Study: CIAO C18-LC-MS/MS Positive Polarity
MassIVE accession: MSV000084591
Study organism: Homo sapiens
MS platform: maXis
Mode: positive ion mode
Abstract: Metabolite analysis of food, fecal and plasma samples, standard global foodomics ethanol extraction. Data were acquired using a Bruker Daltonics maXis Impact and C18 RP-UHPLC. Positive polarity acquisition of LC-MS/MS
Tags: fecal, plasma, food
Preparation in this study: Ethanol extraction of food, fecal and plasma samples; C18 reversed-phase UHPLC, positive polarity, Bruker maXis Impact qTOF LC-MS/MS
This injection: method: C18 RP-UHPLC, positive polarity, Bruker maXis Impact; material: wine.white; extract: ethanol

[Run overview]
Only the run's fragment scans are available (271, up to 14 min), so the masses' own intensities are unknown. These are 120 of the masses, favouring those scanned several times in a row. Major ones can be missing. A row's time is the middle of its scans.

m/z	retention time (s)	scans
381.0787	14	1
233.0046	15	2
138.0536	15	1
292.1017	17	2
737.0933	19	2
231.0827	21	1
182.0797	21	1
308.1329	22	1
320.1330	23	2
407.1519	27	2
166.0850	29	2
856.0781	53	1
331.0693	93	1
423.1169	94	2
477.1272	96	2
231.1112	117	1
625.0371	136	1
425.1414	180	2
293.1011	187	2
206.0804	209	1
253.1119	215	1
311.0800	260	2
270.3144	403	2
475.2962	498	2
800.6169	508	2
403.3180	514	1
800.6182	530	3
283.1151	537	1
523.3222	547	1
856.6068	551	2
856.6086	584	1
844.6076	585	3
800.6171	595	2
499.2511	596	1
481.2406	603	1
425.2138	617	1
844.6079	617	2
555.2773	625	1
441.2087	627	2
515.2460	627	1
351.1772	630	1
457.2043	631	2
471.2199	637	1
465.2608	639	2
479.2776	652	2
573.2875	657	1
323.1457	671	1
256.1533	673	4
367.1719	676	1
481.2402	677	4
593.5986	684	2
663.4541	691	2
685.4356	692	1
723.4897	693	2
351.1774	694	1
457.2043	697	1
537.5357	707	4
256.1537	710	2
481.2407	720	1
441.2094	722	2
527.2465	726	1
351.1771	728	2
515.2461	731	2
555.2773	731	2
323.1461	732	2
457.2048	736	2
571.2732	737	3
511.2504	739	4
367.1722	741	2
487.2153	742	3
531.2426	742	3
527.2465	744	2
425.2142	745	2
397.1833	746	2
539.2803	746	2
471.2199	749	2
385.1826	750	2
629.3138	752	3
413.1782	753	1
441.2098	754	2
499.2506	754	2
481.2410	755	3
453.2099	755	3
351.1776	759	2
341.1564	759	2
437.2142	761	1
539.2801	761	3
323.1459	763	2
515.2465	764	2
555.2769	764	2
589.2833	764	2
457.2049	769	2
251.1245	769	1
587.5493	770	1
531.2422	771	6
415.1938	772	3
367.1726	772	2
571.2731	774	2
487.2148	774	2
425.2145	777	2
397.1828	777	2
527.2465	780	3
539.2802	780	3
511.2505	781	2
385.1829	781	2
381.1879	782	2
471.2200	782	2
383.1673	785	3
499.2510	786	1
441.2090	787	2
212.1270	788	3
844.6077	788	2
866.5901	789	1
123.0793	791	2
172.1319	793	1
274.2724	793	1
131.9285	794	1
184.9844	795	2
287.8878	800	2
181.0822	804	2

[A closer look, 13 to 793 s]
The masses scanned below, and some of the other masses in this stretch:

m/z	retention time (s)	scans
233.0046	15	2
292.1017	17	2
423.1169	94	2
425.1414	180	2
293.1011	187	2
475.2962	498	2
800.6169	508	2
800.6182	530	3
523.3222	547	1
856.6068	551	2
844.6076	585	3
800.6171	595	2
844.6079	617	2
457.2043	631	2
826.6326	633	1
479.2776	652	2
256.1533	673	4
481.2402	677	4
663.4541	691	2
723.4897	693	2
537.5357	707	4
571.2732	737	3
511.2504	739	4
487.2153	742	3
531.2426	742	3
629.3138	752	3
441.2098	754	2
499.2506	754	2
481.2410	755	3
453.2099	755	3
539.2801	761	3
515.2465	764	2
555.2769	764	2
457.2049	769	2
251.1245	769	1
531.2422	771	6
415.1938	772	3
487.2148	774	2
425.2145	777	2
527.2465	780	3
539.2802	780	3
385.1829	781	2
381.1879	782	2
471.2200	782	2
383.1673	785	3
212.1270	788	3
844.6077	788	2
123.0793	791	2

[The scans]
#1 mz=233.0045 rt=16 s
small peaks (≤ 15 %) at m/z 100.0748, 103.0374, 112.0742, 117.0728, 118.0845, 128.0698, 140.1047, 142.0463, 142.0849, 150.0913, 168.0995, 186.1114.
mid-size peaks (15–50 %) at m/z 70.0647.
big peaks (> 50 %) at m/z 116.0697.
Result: No formula scored well. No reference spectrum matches.

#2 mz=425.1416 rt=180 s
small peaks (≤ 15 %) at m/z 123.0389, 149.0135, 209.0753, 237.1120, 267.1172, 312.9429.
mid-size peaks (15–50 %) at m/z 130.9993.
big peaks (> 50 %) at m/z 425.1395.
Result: Ion formula C18H26NaO10+; adduct and structure open. This scan alone may not settle the call.

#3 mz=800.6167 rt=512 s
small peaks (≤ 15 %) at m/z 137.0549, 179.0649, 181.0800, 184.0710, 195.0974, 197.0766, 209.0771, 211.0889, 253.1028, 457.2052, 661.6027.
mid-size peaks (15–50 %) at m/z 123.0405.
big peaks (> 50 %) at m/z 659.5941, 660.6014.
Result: Ion formula C45H87NO8P+; adduct and structure open. Confidence 0.91.
Peak formulas, by exact mass: m/z 253.1028 C20H13+; m/z 659.5941 C43H79O4+; m/z 660.6014 C39H83NO4P+

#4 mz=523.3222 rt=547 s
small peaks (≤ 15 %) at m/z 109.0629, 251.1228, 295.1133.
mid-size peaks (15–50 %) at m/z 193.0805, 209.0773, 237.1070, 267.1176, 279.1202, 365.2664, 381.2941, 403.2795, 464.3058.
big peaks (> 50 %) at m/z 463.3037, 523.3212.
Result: Best ion formula, uncertain: C27H48NaO8+. Confidence 0.56.
Peak formulas, by exact mass: m/z 109.0629 C5H10NaO+; m/z 279.1202 C13H20NaO5+; m/z 295.1133 C13H20NaO6+; m/z 403.2795 C23H40NaO4+; m/z 463.3037 C25H44NaO6+ (loss of C2H4O2); m/z 523.3212 C27H48NaO8+ (precursor)
Possible structures for C27H48O8 [M+Na]+ (probability): 2,3-diacetyloxypropyl 12-acetyloxyoctadecanoate, CCCCCCC(CCCCCCCCCCC(=O)OCC(COC(C)=O)OC(C)=O)OC(C)=O, p=0.43; not listed, p=0.57

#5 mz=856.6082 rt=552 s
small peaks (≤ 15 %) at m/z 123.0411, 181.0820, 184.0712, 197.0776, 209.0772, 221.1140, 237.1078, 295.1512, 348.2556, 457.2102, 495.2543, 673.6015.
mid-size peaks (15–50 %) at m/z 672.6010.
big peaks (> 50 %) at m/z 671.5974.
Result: PS 41:3, C47H86NO10P, [M+H]+; phosphatidylserine by its class-specific fragments.
Peak formulas, by exact mass: m/z 348.2556 C21H34NO3+; m/z 671.5974 C44H79O4+

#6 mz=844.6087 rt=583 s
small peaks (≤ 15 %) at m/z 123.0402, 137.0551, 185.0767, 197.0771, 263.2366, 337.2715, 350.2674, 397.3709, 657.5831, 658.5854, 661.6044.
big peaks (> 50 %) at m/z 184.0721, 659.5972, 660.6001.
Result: PS 40:2, C46H86NO10P, [M+H]+; phosphatidylserine by its class-specific fragments.
Peak formulas, by exact mass: m/z 350.2674 C21H36NO3+; m/z 659.5972 C43H79O4+; m/z 660.6001 C39H83NO4P+

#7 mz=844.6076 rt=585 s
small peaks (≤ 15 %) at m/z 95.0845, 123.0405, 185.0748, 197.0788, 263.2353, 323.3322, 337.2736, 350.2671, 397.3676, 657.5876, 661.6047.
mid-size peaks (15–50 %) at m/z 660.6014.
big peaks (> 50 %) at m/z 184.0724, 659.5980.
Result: phosphatidylserine; PS 40:2; C46H86NO10P; [M+H]+.
Peak formulas, by exact mass: m/z 337.2736 C21H37O3+; m/z 350.2671 C21H36NO3+; m/z 397.3676 C25H49O3+; m/z 659.5980 C43H79O4+

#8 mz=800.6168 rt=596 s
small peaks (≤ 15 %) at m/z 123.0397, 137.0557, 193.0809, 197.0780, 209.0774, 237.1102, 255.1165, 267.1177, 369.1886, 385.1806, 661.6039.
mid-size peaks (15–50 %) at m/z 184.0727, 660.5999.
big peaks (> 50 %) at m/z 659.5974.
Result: Ion formula C45H87NO8P+; adduct and structure open. Confidence 0.98. Class: Glycerophospholipids.
Peak formulas, by exact mass: m/z 184.0727 C5H15NO4P+; m/z 255.1165 C20H15+; m/z 659.5974 C43H79O4+

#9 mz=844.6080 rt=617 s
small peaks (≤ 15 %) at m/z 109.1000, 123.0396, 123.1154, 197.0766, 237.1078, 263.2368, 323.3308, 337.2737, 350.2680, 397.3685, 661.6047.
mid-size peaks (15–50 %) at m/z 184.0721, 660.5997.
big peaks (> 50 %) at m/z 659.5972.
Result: Fragments are those of a phosphatidylserine. Mass fits PS 40:2, C46H86NO10P, as [M+H]+.
Peak formulas, by exact mass: m/z 263.2368 C18H31O+; m/z 337.2737 C21H37O3+; m/z 350.2680 C21H36NO3+; m/z 397.3685 C25H49O3+; m/z 659.5972 C43H79O4+

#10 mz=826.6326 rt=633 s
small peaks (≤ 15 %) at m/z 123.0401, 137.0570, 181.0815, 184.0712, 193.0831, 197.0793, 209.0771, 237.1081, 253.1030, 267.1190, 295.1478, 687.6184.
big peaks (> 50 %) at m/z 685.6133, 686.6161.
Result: Ion formula C47H89NO8P+; adduct and structure open. Confidence 0.93.
Peak formulas, by exact mass: m/z 685.6133 C45H81O4+; m/z 686.6161 C41H85NO4P+

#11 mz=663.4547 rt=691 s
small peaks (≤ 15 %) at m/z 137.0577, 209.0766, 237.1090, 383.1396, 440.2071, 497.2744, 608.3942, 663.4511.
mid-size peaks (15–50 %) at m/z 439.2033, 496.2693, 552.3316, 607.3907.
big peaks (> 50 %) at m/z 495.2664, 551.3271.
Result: C42H63O4P, seen as [M+H]+. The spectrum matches Tris(2,4-di-tert-butylphenyl)phosphate, CC(C)(C)c1ccc(OP(=O)(Oc2ccc(C(C)(C)C)cc2C(C)(C)C)Oc2ccc(C(C)(C)C)cc2C(C)(C)C)c(C(C)(C)C)c1 (MSI level 2).
Peak formulas, by exact mass: m/z 383.1396 C22H24O4P+; m/z 439.2033 C26H32O4P+; m/z 495.2664 C30H40O4P+; m/z 551.3271 C34H48O4P+; m/z 607.3907 C38H56O4P+ (loss of C4H8); m/z 663.4511 C42H64O4P+ (precursor)

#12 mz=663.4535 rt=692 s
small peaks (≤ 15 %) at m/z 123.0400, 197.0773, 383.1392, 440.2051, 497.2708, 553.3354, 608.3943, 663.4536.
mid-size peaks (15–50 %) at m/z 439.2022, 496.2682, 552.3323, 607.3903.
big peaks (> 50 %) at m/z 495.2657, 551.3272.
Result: Tris(2,4-di-tert-butylphenyl)phosphate, C42H63O4P, [M+H]+, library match (level 2). SMILES CC(C)(C)c1ccc(OP(=O)(Oc2ccc(C(C)(C)C)cc2C(C)(C)C)Oc2ccc(C(C)(C)C)cc2C(C)(C)C)c(C(C)(C)C)c1.
Peak formulas, by exact mass: m/z 383.1392 C22H24O4P+; m/z 439.2022 C26H32O4P+; m/z 495.2657 C30H40O4P+; m/z 551.3272 C34H48O4P+; m/z 607.3903 C38H56O4P+ (loss of C4H8); m/z 663.4536 C42H64O4P+ (precursor)

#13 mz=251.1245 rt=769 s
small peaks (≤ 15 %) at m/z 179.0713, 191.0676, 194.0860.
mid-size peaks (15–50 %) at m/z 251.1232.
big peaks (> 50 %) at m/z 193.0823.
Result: Best ion formula, uncertain: C12H20NaO4+. Confidence 0.81.
Peak formulas, by exact mass: m/z 191.0676 C9H12NaO3+ (loss of C3H8O); m/z 251.1232 C12H20NaO4+ (precursor)

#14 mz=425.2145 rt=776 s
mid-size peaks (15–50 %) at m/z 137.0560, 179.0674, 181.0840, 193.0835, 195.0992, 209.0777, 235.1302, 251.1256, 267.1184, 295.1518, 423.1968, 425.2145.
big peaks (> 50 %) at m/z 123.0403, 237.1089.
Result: C20H34NaO8+; most likely C20H34O8 as [M+Na]+. No structure assigned. Confidence 0.90.
Peak formulas, by exact mass: m/z 251.1256 C12H20NaO4+; m/z 425.2145 C20H34NaO8+ (precursor)

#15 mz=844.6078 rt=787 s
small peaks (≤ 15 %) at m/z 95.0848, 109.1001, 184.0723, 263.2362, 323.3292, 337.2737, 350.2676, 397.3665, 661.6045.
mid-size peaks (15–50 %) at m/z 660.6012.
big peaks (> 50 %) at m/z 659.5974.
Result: Fragments are those of a phosphatidylserine. Mass fits PS 40:2, C46H86NO10P, as [M+H]+.
Peak formulas, by exact mass: m/z 350.2676 C21H36NO3+; m/z 397.3665 C25H49O3+; m/z 659.5974 C43H79O4+

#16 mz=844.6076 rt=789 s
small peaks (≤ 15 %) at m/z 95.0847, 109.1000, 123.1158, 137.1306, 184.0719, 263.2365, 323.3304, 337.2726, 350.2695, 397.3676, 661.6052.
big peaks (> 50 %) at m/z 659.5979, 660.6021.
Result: Fragments are those of a phosphatidylserine. Mass fits PS 40:2, C46H86NO10P, as [M+H]+.
Peak formulas, by exact mass: m/z 263.2365 C18H31O+; m/z 337.2726 C21H37O3+; m/z 350.2695 C21H36NO3+; m/z 397.3676 C25H49O3+; m/z 659.5979 C43H79O4+; m/z 660.6021 C39H83NO4P+

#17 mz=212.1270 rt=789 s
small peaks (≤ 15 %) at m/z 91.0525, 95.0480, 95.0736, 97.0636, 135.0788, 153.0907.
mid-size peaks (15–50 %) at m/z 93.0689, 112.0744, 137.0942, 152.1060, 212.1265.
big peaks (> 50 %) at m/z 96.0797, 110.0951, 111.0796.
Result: Ion formula C11H18NO3+; adduct and structure open. Confidence 0.99.
Peak formulas, by exact mass: m/z 93.0689 C7H9+; m/z 95.0480 C6H7O+; m/z 96.0797 C6H10N+; m/z 97.0636 C6H9O+; m/z 111.0796 C7H11O+; m/z 152.1060 C9H14NO+ (loss of C2H4O2); m/z 153.0907 C9H13O2+ (loss of C2H5NO); m/z 212.1265 C11H18NO3+ (precursor)

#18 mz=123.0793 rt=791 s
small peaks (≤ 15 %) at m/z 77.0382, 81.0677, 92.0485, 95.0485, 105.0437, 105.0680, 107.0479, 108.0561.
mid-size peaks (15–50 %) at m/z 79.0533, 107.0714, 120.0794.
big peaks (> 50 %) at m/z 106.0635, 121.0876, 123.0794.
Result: Precursor loses C2H6O to 77.0382. By mass alone: 77.0382 C6H5+. No formula scored well. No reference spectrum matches.

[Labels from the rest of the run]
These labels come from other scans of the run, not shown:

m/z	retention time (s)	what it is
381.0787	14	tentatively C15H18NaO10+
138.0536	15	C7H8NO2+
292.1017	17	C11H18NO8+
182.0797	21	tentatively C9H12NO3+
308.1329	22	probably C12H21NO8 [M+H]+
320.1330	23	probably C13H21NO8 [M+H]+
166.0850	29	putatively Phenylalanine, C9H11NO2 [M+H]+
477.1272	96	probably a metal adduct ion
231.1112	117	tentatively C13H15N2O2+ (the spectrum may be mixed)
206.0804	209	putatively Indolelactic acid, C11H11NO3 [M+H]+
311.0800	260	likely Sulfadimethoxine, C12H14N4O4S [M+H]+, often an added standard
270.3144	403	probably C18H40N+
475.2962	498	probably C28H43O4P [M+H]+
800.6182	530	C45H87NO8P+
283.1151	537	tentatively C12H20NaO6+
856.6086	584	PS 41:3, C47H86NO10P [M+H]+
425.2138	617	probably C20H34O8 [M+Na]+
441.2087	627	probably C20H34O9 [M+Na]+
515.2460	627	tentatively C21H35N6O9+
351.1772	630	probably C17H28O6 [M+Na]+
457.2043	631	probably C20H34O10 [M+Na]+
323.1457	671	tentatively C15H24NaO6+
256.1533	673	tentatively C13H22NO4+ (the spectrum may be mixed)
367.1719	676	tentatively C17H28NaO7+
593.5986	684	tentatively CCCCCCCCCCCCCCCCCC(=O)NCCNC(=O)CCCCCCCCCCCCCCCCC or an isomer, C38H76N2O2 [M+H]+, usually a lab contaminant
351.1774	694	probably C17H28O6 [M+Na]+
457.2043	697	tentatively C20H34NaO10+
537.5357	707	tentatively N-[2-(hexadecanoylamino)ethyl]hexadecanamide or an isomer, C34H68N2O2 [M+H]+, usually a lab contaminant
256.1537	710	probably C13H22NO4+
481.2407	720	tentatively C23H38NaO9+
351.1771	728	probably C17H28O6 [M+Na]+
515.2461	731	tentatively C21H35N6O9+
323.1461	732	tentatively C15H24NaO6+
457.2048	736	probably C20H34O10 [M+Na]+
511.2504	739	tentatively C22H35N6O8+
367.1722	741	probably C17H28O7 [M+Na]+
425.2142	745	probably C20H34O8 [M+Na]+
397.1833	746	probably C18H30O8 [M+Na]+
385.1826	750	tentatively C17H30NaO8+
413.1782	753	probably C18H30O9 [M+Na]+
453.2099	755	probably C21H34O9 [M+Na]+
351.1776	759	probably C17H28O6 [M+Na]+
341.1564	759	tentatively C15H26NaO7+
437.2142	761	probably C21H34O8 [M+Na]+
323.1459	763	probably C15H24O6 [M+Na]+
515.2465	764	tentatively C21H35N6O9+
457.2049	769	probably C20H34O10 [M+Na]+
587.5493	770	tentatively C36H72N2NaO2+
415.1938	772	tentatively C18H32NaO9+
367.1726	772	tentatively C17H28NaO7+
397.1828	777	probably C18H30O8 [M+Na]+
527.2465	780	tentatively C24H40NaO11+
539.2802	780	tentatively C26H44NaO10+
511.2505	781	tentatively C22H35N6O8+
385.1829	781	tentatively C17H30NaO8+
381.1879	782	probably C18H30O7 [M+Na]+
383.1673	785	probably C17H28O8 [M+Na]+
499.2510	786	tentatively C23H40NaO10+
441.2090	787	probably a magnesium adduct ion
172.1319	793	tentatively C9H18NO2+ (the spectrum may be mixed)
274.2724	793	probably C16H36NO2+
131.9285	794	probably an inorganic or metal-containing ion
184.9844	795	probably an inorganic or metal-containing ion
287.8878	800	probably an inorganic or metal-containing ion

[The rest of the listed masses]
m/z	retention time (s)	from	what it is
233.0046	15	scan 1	unlabelled
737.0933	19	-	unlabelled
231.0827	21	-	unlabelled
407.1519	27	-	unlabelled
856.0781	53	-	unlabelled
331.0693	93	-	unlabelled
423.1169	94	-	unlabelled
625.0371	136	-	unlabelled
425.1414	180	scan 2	probably C18H26NaO10+
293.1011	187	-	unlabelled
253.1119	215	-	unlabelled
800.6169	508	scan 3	C45H87NO8P+
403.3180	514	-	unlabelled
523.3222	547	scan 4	tentatively C27H48NaO8+
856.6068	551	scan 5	PS 41:3, C47H86NO10P [M+H]+
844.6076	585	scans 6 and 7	PS 40:2, C46H86NO10P [M+H]+
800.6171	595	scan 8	C45H87NO8P+
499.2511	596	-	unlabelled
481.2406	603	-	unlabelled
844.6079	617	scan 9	PS 40:2, C46H86NO10P [M+H]+
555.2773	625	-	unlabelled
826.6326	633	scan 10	C47H89NO8P+
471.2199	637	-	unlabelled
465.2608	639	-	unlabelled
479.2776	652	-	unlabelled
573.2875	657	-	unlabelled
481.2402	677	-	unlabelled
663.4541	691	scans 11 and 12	putatively Tris(2,4-di-tert-butylphenyl)phosphate, C42H63O4P [M+H]+, usually a lab contaminant
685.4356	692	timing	probably [M+Na]+ of the molecule that gives 663.4541 (putatively Tris(2,4-di-tert-butylphenyl)phosphate), usually a lab contaminant
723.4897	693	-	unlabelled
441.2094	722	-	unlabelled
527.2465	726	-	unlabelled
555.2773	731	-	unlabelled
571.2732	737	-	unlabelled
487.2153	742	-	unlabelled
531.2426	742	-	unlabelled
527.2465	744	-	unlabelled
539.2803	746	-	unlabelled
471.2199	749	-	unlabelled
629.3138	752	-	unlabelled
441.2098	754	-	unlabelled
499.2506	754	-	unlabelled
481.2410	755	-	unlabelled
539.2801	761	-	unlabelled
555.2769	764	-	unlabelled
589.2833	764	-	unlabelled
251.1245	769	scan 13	tentatively C12H20NaO4+
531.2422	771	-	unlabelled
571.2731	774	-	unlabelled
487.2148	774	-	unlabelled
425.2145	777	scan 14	probably C20H34O8 [M+Na]+
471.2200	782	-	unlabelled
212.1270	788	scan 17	C11H18NO3+
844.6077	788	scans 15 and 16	PS 40:2, C46H86NO10P [M+H]+
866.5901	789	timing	probably [M+Na]+ of the molecule that gives 844.6077 (PS 40:2)
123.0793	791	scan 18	unlabelled
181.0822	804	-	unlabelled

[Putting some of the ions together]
- At 691 s, 2 masses probably come from one molecule, putatively Tris(2,4-di-tert-butylphenyl)phosphate (C42H63O4P), usually a lab contaminant: 663.4541 [M+H]+ and 685.4356 [M+Na]+.
- At 788 s, 2 masses probably come from one molecule, PS 40:2 (C46H86NO10P): 844.6077 [M+H]+ and 866.5901 [M+Na]+.